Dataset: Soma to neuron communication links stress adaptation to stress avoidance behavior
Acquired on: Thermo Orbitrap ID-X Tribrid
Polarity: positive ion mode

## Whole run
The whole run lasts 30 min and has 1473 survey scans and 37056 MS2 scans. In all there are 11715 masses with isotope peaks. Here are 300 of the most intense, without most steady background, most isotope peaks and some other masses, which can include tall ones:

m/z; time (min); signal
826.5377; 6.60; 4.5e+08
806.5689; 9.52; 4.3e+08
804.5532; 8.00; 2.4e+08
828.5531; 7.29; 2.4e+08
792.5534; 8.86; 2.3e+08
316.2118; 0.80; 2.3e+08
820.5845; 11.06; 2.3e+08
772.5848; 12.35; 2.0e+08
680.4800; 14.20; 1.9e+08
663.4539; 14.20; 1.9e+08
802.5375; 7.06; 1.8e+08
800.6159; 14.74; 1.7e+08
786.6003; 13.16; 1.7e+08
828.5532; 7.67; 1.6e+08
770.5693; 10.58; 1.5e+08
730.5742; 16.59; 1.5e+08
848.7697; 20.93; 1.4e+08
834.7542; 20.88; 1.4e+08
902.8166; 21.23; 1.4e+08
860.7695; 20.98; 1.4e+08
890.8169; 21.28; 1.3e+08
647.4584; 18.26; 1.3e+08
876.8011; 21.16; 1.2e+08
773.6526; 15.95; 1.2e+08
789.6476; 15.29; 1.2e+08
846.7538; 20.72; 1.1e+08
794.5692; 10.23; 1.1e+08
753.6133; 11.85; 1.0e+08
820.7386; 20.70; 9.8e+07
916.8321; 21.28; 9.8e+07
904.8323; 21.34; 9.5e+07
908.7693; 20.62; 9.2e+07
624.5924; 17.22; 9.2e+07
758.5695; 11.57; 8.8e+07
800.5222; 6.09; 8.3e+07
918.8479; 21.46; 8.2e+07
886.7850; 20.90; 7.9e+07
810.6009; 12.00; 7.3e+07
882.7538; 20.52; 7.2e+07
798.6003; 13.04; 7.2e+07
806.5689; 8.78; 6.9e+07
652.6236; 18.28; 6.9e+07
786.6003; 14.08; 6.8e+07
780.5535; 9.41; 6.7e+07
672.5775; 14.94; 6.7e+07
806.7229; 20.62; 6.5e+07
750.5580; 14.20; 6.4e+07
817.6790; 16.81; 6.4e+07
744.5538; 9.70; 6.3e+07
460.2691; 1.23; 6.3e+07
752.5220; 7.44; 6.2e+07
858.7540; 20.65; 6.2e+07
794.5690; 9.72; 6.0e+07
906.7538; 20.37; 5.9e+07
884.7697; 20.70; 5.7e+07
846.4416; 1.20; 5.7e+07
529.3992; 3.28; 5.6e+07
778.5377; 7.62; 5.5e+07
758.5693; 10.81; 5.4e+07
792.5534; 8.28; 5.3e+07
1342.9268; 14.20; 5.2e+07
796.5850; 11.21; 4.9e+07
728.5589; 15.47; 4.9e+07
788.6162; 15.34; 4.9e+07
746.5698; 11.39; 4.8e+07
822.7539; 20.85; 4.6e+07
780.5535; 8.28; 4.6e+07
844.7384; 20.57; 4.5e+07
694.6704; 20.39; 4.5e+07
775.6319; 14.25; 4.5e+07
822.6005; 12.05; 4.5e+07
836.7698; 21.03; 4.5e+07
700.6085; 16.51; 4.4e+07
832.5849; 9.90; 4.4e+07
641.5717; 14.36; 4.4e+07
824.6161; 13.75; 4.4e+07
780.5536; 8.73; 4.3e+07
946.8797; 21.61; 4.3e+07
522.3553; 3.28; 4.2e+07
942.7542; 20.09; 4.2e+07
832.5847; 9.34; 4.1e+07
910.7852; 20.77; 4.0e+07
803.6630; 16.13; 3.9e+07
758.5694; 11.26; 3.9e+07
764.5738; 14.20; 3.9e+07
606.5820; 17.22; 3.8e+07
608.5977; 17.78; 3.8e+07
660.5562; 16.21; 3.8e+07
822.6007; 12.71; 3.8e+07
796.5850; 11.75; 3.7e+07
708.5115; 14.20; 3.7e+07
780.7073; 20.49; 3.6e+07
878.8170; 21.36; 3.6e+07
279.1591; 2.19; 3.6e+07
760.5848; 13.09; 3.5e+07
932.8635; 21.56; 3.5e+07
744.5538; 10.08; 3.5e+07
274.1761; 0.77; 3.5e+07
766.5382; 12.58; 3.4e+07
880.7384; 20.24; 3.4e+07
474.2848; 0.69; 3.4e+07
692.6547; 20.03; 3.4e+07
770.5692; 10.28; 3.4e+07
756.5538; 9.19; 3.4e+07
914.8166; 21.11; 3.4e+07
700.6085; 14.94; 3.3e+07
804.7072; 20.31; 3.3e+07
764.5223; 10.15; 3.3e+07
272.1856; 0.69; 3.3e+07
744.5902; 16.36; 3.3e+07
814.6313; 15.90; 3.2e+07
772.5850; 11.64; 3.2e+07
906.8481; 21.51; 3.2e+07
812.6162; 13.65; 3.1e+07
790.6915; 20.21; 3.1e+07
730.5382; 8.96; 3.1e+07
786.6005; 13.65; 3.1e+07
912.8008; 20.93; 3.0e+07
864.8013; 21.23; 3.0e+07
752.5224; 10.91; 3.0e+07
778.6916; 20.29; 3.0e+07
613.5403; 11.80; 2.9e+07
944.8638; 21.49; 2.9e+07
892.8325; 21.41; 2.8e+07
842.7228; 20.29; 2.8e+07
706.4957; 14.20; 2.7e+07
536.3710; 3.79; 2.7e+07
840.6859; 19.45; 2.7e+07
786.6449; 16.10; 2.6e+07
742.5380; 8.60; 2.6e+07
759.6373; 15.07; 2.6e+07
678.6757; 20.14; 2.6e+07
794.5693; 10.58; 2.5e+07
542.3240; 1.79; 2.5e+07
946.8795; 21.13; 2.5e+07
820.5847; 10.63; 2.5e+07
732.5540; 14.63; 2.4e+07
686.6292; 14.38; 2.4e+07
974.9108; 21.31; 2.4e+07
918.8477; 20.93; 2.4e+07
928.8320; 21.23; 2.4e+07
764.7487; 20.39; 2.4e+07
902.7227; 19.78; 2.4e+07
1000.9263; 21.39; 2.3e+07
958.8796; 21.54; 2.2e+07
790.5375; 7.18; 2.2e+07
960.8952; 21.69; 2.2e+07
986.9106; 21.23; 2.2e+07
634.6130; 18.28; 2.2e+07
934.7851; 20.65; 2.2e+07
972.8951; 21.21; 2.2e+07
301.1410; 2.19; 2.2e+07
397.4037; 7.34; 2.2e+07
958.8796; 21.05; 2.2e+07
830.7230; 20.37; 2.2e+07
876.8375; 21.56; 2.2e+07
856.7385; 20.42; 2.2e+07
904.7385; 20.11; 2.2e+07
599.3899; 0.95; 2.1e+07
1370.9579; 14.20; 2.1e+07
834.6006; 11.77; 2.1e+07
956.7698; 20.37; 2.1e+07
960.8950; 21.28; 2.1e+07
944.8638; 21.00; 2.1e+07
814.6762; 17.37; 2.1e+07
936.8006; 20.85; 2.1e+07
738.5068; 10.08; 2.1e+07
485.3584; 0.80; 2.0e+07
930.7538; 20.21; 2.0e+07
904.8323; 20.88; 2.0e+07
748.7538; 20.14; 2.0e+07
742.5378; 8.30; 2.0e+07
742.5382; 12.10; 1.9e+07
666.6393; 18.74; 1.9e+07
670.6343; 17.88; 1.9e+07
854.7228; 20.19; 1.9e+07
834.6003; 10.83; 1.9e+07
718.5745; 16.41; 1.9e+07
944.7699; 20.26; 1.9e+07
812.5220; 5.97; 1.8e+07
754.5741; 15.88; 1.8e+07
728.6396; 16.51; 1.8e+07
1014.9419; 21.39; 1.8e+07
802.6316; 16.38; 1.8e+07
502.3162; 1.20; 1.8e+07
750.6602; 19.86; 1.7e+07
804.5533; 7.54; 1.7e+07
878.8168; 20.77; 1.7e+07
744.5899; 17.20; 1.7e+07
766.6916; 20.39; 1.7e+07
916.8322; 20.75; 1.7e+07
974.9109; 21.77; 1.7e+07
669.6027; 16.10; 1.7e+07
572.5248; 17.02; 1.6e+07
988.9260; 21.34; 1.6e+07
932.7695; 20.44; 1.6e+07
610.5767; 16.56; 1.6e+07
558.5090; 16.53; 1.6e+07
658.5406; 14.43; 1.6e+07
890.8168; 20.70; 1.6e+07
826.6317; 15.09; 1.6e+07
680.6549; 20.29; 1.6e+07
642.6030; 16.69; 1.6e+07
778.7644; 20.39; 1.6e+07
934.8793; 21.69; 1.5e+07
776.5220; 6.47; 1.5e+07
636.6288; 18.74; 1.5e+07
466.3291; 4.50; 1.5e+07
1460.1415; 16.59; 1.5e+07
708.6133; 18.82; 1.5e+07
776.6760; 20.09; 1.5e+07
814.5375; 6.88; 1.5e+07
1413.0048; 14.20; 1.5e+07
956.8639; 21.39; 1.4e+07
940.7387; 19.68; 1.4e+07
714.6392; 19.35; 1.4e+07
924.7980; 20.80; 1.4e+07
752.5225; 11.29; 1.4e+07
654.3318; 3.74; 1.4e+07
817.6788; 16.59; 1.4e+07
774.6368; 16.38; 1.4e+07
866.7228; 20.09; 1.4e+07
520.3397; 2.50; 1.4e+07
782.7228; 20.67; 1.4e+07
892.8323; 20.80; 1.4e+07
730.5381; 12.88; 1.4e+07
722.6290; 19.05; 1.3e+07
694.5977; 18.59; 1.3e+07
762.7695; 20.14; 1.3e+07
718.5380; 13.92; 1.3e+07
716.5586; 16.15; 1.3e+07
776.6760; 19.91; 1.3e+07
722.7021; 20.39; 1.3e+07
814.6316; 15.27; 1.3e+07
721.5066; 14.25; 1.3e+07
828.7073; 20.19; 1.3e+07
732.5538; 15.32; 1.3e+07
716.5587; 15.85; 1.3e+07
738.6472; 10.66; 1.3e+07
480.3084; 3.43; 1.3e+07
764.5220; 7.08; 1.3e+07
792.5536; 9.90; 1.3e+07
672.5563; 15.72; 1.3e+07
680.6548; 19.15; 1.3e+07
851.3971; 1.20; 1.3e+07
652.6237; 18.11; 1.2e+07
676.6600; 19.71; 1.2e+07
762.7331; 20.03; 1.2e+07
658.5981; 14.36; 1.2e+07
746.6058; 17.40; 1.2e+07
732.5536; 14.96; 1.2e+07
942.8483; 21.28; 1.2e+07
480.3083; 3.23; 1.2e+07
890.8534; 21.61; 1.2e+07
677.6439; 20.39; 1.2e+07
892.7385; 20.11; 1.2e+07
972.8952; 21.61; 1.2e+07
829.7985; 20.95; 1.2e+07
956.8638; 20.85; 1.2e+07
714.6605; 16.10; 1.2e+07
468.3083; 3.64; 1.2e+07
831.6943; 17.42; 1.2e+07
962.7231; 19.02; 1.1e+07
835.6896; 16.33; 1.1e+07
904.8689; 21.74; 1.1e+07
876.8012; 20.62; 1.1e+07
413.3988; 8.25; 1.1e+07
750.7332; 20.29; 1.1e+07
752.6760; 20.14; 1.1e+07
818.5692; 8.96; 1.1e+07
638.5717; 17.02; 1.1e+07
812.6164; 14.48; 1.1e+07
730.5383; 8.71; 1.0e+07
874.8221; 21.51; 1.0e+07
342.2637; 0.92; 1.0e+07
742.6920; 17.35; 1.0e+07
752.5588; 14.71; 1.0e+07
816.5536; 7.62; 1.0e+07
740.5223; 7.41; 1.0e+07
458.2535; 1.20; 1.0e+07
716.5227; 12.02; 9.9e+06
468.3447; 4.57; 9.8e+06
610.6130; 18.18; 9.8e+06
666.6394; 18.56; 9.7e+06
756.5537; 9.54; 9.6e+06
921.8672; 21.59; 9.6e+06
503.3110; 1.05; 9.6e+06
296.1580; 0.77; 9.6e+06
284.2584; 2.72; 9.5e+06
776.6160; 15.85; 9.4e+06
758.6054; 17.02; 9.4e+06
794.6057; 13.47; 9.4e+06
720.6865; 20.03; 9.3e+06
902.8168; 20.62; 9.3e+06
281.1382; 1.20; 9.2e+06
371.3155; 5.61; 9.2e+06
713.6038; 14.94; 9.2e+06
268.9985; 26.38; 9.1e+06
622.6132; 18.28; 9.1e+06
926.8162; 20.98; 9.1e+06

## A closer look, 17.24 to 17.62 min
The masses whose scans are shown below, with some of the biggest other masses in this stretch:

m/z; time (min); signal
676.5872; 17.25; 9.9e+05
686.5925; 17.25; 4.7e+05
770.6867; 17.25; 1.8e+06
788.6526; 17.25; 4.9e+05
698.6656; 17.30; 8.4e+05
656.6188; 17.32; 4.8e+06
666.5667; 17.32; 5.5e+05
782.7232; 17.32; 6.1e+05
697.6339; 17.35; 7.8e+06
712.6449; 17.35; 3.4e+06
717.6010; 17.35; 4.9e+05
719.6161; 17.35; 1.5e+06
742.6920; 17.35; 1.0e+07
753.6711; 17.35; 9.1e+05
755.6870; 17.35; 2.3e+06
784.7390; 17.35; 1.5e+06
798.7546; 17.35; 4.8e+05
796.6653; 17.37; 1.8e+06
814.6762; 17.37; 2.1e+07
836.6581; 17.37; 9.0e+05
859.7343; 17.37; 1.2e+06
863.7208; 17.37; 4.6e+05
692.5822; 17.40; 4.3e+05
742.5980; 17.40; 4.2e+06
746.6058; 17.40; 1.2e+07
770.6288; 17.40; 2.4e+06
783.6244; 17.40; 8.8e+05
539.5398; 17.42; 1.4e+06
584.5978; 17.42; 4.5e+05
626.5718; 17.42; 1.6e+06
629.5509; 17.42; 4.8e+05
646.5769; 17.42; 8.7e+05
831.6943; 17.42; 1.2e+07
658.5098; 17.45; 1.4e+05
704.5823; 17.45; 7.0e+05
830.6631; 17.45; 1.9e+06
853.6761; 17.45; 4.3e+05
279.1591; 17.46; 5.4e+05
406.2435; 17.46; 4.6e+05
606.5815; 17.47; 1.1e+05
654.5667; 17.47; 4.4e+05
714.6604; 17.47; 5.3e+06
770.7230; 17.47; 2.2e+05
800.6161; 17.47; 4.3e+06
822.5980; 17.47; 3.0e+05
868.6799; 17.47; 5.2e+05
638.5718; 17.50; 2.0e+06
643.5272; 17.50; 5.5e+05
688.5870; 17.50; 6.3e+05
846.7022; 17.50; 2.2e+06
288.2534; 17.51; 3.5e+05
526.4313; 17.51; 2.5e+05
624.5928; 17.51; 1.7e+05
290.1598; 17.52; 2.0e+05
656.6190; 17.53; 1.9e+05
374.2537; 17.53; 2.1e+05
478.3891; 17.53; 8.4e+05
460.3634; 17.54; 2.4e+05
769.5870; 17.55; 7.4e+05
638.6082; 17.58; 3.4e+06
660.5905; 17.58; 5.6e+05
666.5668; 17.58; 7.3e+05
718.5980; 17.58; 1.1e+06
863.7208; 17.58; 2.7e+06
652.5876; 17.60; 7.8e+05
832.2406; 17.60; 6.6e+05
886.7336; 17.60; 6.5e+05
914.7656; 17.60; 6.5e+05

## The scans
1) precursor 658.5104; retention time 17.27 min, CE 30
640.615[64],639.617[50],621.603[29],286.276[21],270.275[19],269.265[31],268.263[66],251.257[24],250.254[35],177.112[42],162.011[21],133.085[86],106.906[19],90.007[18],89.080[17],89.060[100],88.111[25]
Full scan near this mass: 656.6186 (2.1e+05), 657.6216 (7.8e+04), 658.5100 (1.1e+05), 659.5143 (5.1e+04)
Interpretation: Ion formula probably C33H72NO11+. This scan alone may not settle the call.

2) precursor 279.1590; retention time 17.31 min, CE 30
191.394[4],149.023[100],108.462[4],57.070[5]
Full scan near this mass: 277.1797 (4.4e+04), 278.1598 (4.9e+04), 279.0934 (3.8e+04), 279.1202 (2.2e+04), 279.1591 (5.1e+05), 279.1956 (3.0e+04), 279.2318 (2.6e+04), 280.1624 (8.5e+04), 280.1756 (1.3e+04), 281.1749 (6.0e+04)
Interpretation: Likely formula C16H22O4 ([M+H]+, ion C16H23O4+). This scan alone may not settle the call.
Peak formulas, by exact mass:
- 149.023 C8H5O3+
- 57.070 C4H9+
Candidates for C16H22O4 [M+H]+, with the chance of each:
- Dibutyl phthalate, CCCCOC(=O)c1ccccc1C(=O)OCCCC (29%)
- Diisobutyl phthalate, CC(C)COC(=O)c1ccccc1C(=O)OCC(C)C (18%)
- Octyl hydrogen phthalate, CCCCCCCCOC(=O)c1ccccc1C(=O)O (4%)
- 2-(2-methylheptoxycarbonyl)benzoic acid, CCCCCC(C)COC(=O)c1ccccc1C(=O)O (3%)
- other (46%)

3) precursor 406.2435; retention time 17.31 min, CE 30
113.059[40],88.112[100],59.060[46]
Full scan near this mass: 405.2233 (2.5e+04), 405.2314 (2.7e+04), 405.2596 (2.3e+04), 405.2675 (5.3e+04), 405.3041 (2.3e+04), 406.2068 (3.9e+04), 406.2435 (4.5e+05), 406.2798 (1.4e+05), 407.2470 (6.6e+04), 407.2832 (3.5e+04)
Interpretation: Ion formula probably C19H36NO8+. This scan alone may not settle the call.
Peak formulas, by exact mass:
- 113.059 C6H9O2+

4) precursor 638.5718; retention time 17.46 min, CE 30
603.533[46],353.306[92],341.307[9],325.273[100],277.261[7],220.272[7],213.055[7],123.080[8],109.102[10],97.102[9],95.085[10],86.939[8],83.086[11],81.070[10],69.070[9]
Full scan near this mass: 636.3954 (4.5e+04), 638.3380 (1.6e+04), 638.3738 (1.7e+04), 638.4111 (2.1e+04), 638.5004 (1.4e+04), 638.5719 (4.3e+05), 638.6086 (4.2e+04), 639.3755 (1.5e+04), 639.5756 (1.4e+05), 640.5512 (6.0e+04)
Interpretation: The fragments point to diacylglycerol: DG 17:1_19:1, C39H72O5, [M+NH4]+.
Peak formulas, by exact mass:
- 603.533 C39H71O4+
- 325.273 C20H37O3+
- 123.080 C8H11O+
- 109.102 C8H13+
- 97.102 C7H13+
- 95.085 C7H11+
- 83.086 C6H11+
- 81.070 C6H9+
- 69.070 C5H9+

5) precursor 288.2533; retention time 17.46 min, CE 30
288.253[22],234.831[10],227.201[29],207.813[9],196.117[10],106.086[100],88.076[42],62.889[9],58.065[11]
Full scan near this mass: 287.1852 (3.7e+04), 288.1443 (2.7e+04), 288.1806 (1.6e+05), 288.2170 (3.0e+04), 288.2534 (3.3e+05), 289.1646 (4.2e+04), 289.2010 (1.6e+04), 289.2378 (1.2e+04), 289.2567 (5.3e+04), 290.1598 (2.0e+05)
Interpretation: Lauryl diethanolamide, CCCCCCCCCCCC(=O)N(CCO)CCO or a close isomer (C16H33NO3, [M+H]+).
Peak formulas, by exact mass:
- 288.253 C16H34NO3+ (precursor)
- 227.201 C14H27O2+
- 106.086 C4H12NO2+
- 88.076 C4H10NO+
- 58.065 C3H8N+
Candidates for C16H33NO3 [M+H]+, with the chance of each:
- Lauryl diethanolamide, CCCCCCCCCCCC(=O)N(CCO)CCO (16%)
- other (84%)

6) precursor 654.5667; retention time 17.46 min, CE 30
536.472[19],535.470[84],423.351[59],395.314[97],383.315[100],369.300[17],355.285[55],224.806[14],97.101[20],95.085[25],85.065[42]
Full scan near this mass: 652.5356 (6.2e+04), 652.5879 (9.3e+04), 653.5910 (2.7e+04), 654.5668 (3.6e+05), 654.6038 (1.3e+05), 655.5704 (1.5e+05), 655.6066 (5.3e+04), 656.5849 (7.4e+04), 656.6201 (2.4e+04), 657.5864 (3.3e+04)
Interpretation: Ion formula probably C39H76NO6+.
Peak formulas, by exact mass:
- 535.470 C34H63O4+
- 383.315 C23H43O4+
- 369.300 C22H41O4+
- 355.285 C21H39O4+
- 97.101 C7H13+
- 95.085 C7H11+
- 85.065 C5H9O+

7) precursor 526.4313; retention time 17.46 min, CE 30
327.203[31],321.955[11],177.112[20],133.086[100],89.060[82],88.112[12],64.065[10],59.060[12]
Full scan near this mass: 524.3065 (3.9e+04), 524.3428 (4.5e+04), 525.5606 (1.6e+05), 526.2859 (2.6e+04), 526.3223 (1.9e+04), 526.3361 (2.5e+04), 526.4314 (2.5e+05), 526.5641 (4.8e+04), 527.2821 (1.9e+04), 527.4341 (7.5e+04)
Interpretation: Likely formula C27H56O8 ([M+NH4]+, ion C27H60NO8+).
Candidates for C27H56O8 [M+NH4]+, with the chance of each:
- CCCCCCCCCCCCCOCCOCCOCCOCCOCCOCCOCCO (19%)
- CCCCCCCCCCCC(C)OCCOCCOCCOCCOCCOCCOCCO (in silico) (10%)
- other (71%)

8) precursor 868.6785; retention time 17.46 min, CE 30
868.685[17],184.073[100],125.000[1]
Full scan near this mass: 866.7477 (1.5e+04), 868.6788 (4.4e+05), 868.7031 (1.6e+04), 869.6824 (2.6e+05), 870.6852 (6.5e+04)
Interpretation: Lipid PC 42:3 (C50H94NO8P, [M+H]+); chains and positions are not fixed.
Peak formulas, by exact mass:
- 868.685 C50H95NO8P+ (precursor)
- 184.073 C5H15NO4P+

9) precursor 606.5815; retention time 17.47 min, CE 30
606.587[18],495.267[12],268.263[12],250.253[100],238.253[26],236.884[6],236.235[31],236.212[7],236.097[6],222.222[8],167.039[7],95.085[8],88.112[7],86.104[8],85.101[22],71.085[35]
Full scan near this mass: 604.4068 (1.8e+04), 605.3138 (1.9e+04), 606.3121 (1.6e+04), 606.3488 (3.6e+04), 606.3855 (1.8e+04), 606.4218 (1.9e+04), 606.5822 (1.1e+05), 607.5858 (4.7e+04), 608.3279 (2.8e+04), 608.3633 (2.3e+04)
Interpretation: Tentatively the lipid Cer 39:2;O2 (C39H75NO3, [M+H]+).
Peak formulas, by exact mass:
- 606.587 C39H76NO3+ (precursor)
- 268.263 C17H34NO+
- 250.253 C17H32N+
- 238.253 C16H32N+
- 222.222 C15H28N+
- 95.085 C7H11+
- 88.112 C5H14N+
- 85.101 C6H13+
- 71.085 C5H11+

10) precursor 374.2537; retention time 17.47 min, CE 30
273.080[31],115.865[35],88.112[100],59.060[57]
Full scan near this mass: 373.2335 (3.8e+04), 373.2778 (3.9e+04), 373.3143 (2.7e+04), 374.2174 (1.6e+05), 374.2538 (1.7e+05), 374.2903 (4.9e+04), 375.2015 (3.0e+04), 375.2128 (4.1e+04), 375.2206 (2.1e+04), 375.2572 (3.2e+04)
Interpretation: Ion formula probably C19H36NO6+. This scan alone may not settle the call. Much of the strong signal is not assigned to this ion. The spectrum may be mixed.

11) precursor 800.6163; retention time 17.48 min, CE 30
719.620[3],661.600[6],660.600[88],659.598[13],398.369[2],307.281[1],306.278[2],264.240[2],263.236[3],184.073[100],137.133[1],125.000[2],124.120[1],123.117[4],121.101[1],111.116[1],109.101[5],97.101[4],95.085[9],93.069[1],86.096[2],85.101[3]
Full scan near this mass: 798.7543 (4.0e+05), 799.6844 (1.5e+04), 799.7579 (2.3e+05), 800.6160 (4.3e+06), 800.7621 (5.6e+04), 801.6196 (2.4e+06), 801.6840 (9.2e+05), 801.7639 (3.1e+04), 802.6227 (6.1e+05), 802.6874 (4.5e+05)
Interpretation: Composition C45H87NO8P+; not identified further. Likely class: Glycerophospholipids.
Peak formulas, by exact mass:
- 659.598 C43H79O4+
- 184.073 C5H15NO4P+
- 109.101 C8H13+
- 95.085 C7H11+

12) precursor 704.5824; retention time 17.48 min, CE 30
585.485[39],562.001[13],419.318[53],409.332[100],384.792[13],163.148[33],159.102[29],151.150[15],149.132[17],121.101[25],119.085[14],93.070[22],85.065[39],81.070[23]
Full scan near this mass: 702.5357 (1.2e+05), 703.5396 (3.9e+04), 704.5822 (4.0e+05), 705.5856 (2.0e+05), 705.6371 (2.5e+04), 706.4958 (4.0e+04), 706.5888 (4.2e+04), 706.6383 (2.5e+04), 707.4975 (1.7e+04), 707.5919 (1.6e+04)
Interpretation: Ion formula probably C43H78NO6+.
Peak formulas, by exact mass:
- 585.485 C38H65O4+
- 409.332 C25H45O4+
- 163.148 C12H19+
- 159.102 C8H15O3+
- 149.132 C11H17+
- 121.101 C9H13+
- 119.085 C9H11+
- 93.070 C7H9+
- 85.065 C5H9O+
- 81.070 C6H9+

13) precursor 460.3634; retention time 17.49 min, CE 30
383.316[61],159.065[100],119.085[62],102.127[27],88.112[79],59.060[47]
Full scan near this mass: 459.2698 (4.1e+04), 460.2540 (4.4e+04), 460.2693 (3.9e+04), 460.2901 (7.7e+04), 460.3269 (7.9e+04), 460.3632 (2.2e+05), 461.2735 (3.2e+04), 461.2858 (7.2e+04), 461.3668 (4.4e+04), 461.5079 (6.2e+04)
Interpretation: Composition C25H50NO6+; not identified further.
Peak formulas, by exact mass:
- 383.316 C23H43O4+
- 159.065 C7H11O4+
- 119.085 C9H11+

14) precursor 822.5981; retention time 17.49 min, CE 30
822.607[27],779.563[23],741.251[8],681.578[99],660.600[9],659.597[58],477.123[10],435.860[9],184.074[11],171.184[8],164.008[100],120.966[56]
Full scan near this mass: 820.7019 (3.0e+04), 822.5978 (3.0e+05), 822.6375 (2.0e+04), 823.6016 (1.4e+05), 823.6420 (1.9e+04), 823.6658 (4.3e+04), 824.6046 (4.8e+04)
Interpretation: Composition C45H86NNaO8P+; not identified further. Likely class: Glycerophospholipids.
Peak formulas, by exact mass:
- 822.607 C45H86NNaO8P+ (precursor)
- 659.597 C43H79O4+
- 164.008 C2H8NNaO4P+

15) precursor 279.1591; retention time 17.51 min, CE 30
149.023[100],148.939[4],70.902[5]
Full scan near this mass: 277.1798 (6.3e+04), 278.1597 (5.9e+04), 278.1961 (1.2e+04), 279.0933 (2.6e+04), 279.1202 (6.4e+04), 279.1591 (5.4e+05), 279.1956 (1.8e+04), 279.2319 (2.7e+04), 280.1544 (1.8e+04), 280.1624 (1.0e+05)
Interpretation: Composition C16H23O4+; not identified further.
Peak formulas, by exact mass:
- 149.023 C8H5O3+
Candidates for C16H22O4 [M+H]+, with the chance of each:
- Diisobutyl phthalate, CC(C)COC(=O)c1ccccc1C(=O)OCC(C)C (26%)
- Dibutyl phthalate, CCCCOC(=O)c1ccccc1C(=O)OCCCC (6%)
- Octyl hydrogen phthalate, CCCCCCCCOC(=O)c1ccccc1C(=O)O (5%)
- other (63%)

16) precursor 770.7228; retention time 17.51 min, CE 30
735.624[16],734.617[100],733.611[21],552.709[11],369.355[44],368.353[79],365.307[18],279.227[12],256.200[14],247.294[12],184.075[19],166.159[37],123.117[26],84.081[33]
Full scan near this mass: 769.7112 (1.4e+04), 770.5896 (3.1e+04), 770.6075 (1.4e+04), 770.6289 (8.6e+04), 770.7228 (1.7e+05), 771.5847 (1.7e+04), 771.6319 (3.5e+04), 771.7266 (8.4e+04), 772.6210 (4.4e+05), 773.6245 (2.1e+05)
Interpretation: Fragments with one fitting formula: 166.159 C11H20N+, 123.117 C9H15+, 84.081 C5H10N+. Possible markers: 84.081 (lysine or pipecolate immonium). Formula: undetermined. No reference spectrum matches.

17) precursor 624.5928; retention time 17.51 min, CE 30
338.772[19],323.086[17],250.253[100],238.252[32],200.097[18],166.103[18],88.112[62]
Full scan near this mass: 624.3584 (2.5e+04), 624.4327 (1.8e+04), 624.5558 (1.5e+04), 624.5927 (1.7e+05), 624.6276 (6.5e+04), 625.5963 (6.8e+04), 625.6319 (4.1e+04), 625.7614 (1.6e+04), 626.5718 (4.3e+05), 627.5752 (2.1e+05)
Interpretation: Composition C39H78NO4+; not identified further.
Peak formulas, by exact mass:
- 250.253 C17H32N+
- 238.252 C16H32N+
- 88.112 C5H14N+

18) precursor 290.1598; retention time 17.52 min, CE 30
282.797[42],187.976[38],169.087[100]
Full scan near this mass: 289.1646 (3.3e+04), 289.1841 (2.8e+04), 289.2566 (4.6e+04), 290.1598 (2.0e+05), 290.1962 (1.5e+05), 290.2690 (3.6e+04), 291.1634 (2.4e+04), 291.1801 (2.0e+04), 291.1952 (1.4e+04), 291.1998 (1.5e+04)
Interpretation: Likely formula C13H20O6 ([M+NH4]+, ion C13H24NO6+). This scan alone may not settle the call. The spectrum may be mixed.
Peak formulas, by exact mass:
- 169.087 C9H13O3+

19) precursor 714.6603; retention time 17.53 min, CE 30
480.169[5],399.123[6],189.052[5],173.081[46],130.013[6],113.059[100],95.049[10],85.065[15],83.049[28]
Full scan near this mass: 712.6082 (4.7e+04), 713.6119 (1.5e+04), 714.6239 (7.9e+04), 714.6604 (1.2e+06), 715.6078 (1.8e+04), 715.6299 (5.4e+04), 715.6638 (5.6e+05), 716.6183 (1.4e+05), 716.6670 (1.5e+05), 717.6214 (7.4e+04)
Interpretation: Formula C43H84O6 ([M+NH4]+), rings plus double bonds: 2. No structure assigned.
Peak formulas, by exact mass:
- 173.081 C8H13O4+
- 113.059 C6H9O2+
- 95.049 C6H7O+
- 85.065 C5H9O+
- 83.049 C5H7O+

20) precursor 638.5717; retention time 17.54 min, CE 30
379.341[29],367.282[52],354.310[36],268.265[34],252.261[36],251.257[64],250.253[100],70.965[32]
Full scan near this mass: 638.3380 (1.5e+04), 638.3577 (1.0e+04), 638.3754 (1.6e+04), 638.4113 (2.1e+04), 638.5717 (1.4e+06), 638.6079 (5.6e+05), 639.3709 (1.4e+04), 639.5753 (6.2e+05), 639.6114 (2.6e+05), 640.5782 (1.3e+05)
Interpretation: Ion formula probably C39H76NO5+.

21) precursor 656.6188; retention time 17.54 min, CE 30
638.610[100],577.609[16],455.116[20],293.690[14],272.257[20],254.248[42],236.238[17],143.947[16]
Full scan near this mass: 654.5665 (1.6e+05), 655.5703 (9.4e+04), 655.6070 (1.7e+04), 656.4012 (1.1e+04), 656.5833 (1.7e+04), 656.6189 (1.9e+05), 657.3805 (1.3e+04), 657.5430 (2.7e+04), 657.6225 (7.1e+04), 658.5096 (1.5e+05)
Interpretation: Ion formula probably C40H82NO5+.

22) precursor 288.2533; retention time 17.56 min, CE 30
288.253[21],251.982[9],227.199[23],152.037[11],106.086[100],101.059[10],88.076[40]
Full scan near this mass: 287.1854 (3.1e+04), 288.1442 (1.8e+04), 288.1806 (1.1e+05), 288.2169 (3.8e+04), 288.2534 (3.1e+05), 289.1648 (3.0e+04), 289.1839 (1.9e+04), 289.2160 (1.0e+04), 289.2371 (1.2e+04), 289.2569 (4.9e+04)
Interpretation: Lauryl diethanolamide, CCCCCCCCCCCC(=O)N(CCO)CCO or a close isomer (C16H33NO3, [M+H]+).
Peak formulas, by exact mass:
- 288.253 C16H34NO3+ (precursor)
- 227.199 C14H27O2+
- 106.086 C4H12NO2+
- 101.059 C5H9O2+
- 88.076 C4H10NO+
Candidates for C16H33NO3 [M+H]+, with the chance of each:
- Lauryl diethanolamide, CCCCCCCCCCCC(=O)N(CCO)CCO (16%)
- other (84%)

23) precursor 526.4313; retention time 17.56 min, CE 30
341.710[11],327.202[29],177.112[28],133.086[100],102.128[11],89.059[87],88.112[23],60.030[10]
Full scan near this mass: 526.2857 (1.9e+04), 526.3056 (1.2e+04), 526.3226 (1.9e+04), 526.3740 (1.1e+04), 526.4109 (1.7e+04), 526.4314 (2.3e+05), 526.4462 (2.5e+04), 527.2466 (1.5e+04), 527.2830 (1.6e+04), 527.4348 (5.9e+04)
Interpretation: Composition C27H60NO8+; not identified further. Likely class: Organooxygen compounds.

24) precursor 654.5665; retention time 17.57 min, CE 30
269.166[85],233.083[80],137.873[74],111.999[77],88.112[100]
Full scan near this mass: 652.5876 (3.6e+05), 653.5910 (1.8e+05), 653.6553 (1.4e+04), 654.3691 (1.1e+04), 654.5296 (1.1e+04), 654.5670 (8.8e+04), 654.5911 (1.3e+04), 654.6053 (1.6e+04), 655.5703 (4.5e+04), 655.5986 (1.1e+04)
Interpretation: Composition C39H76NO6+; not identified further. This scan alone may not settle the call.

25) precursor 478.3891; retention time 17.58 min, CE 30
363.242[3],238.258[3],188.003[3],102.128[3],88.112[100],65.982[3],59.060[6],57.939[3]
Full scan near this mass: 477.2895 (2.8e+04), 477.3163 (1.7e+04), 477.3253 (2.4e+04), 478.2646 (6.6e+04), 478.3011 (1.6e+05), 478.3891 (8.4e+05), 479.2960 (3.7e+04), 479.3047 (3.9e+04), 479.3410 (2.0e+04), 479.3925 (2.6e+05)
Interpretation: Composition C29H52NO4+; not identified further.
Peak formulas, by exact mass:
- 88.112 C5H14N+

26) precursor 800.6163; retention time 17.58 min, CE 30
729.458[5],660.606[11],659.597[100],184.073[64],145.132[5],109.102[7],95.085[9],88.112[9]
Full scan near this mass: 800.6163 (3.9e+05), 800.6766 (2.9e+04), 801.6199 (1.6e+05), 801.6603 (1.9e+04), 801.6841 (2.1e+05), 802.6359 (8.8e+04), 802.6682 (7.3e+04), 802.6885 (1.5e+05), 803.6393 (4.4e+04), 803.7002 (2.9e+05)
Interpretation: Composition C45H87NO8P+; not identified further.
Peak formulas, by exact mass:
- 660.606 C39H83NO4P+
- 659.597 C43H79O4+
- 184.073 C5H15NO4P+
- 109.102 C8H13+
- 95.085 C7H11+
- 88.112 C5H14N+

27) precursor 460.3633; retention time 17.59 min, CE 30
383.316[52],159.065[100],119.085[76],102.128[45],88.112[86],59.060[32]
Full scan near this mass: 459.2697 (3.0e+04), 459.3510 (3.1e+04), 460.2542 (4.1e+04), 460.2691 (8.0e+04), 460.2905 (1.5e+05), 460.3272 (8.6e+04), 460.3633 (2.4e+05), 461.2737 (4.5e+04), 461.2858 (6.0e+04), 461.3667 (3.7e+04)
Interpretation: Composition C25H50NO6+; not identified further.
Peak formulas, by exact mass:
- 159.065 C7H11O4+
- 119.085 C9H11+

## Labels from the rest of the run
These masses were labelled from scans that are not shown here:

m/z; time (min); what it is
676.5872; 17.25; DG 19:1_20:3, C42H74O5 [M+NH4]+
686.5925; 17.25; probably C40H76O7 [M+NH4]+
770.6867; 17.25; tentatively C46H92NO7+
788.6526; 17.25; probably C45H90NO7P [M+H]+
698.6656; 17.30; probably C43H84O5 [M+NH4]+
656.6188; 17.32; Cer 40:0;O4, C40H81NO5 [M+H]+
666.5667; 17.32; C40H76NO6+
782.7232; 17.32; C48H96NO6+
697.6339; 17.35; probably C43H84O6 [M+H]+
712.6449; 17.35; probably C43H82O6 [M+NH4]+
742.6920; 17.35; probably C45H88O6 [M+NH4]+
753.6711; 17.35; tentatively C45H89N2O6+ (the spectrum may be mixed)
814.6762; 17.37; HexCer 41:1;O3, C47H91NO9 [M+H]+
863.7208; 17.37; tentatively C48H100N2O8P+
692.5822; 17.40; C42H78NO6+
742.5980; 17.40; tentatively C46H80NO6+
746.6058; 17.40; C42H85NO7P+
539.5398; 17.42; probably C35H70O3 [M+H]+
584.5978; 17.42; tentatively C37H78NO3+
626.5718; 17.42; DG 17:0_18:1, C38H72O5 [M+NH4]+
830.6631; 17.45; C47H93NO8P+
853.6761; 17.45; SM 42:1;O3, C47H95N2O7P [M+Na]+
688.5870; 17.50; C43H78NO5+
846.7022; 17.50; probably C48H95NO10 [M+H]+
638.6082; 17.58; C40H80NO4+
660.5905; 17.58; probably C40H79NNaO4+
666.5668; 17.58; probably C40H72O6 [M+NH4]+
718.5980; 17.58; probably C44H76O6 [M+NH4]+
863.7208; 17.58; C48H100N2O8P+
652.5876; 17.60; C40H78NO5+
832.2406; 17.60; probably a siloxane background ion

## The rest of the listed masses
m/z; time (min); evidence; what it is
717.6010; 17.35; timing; probably [M+Na]+ of the molecule that gives 712.6449 (C43H82O6)
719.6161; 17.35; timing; probably [M+Na]+ of the molecule that gives 697.6339 (C43H84O6)
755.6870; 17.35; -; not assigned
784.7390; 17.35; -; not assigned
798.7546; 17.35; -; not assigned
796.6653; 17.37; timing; probably [M+H-H2O]+ of the molecule that gives 814.6762 (HexCer 41:1;O3)
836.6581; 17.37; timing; probably [M+Na]+ of the molecule that gives 814.6762 (HexCer 41:1;O3)
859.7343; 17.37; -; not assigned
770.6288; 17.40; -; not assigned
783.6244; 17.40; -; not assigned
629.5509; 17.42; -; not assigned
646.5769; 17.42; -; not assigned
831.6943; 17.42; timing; probably [M+H]+ of the molecule that gives 853.6761 (SM 42:1;O3)
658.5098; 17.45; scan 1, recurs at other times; tentatively C33H72NO11+ (perhaps background, or a peak's tail)
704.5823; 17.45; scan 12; tentatively C43H78NO6+
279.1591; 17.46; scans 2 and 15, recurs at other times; probably C16H22O4 [M+H]+ (perhaps background, or a peak's tail)
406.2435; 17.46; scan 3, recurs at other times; tentatively C19H36NO8+ (perhaps background, or a peak's tail)
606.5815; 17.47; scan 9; tentatively Cer 39:2;O2, C39H75NO3 [M+H]+
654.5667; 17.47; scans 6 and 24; tentatively C39H76NO6+
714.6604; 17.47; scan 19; probably C43H84O6 [M+NH4]+
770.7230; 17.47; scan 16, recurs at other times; not assigned (perhaps background, or a peak's tail)
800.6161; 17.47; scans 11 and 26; C45H87NO8P+
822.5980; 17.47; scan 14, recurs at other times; C45H86NNaO8P+ (perhaps background, or a peak's tail)
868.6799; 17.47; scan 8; PC 42:3, C50H94NO8P [M+H]+
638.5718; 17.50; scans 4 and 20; DG 17:1_19:1, C39H72O5 [M+NH4]+
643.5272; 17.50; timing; probably [M+Na]+ of the molecule that gives 638.5718 (DG 17:1_19:1)
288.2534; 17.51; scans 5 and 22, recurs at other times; Lauryl diethanolamide or an isomer, C16H33NO3 [M+H]+, usually a lab contaminant (perhaps background, or a peak's tail)
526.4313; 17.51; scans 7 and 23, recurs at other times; probably C27H56O8 [M+NH4]+ (perhaps background, or a peak's tail)
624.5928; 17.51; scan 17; C39H78NO4+
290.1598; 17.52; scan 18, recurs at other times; probably C13H20O6 [M+NH4]+ (the spectrum may be mixed) (perhaps background, or a peak's tail)
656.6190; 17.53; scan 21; tentatively C40H82NO5+
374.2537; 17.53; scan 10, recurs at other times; tentatively C19H36NO6+ (the spectrum may be mixed) (perhaps background, or a peak's tail)
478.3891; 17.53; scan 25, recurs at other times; C29H52NO4+ (perhaps background, or a peak's tail)
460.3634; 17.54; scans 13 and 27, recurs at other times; C25H50NO6+ (perhaps background, or a peak's tail)
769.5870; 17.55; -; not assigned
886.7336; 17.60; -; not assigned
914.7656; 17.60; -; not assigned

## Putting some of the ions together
- At 17.35 min, 2 masses probably come from one molecule, C43H84O6: 697.6339 [M+H]+ and 719.6161 [M+Na]+.
- At 17.35 min, 2 masses probably come from one molecule, C43H82O6: 712.6449 [M+NH4]+ and 717.6010 [M+Na]+.
- At 17.37 min, 3 masses probably come from one molecule, HexCer 41:1;O3 (C47H91NO9): 814.6762 [M+H]+, 836.6581 [M+Na]+ and 796.6653 [M+H-H2O]+.
- At 17.45 min, 2 masses probably come from one molecule, SM 42:1;O3 (C47H95N2O7P): 853.6761 [M+Na]+ and 831.6943 [M+H]+.
- At 17.50 min, 2 masses probably come from one molecule, DG 17:1_19:1 (C39H72O5): 638.5718 [M+NH4]+ and 643.5272 [M+Na]+.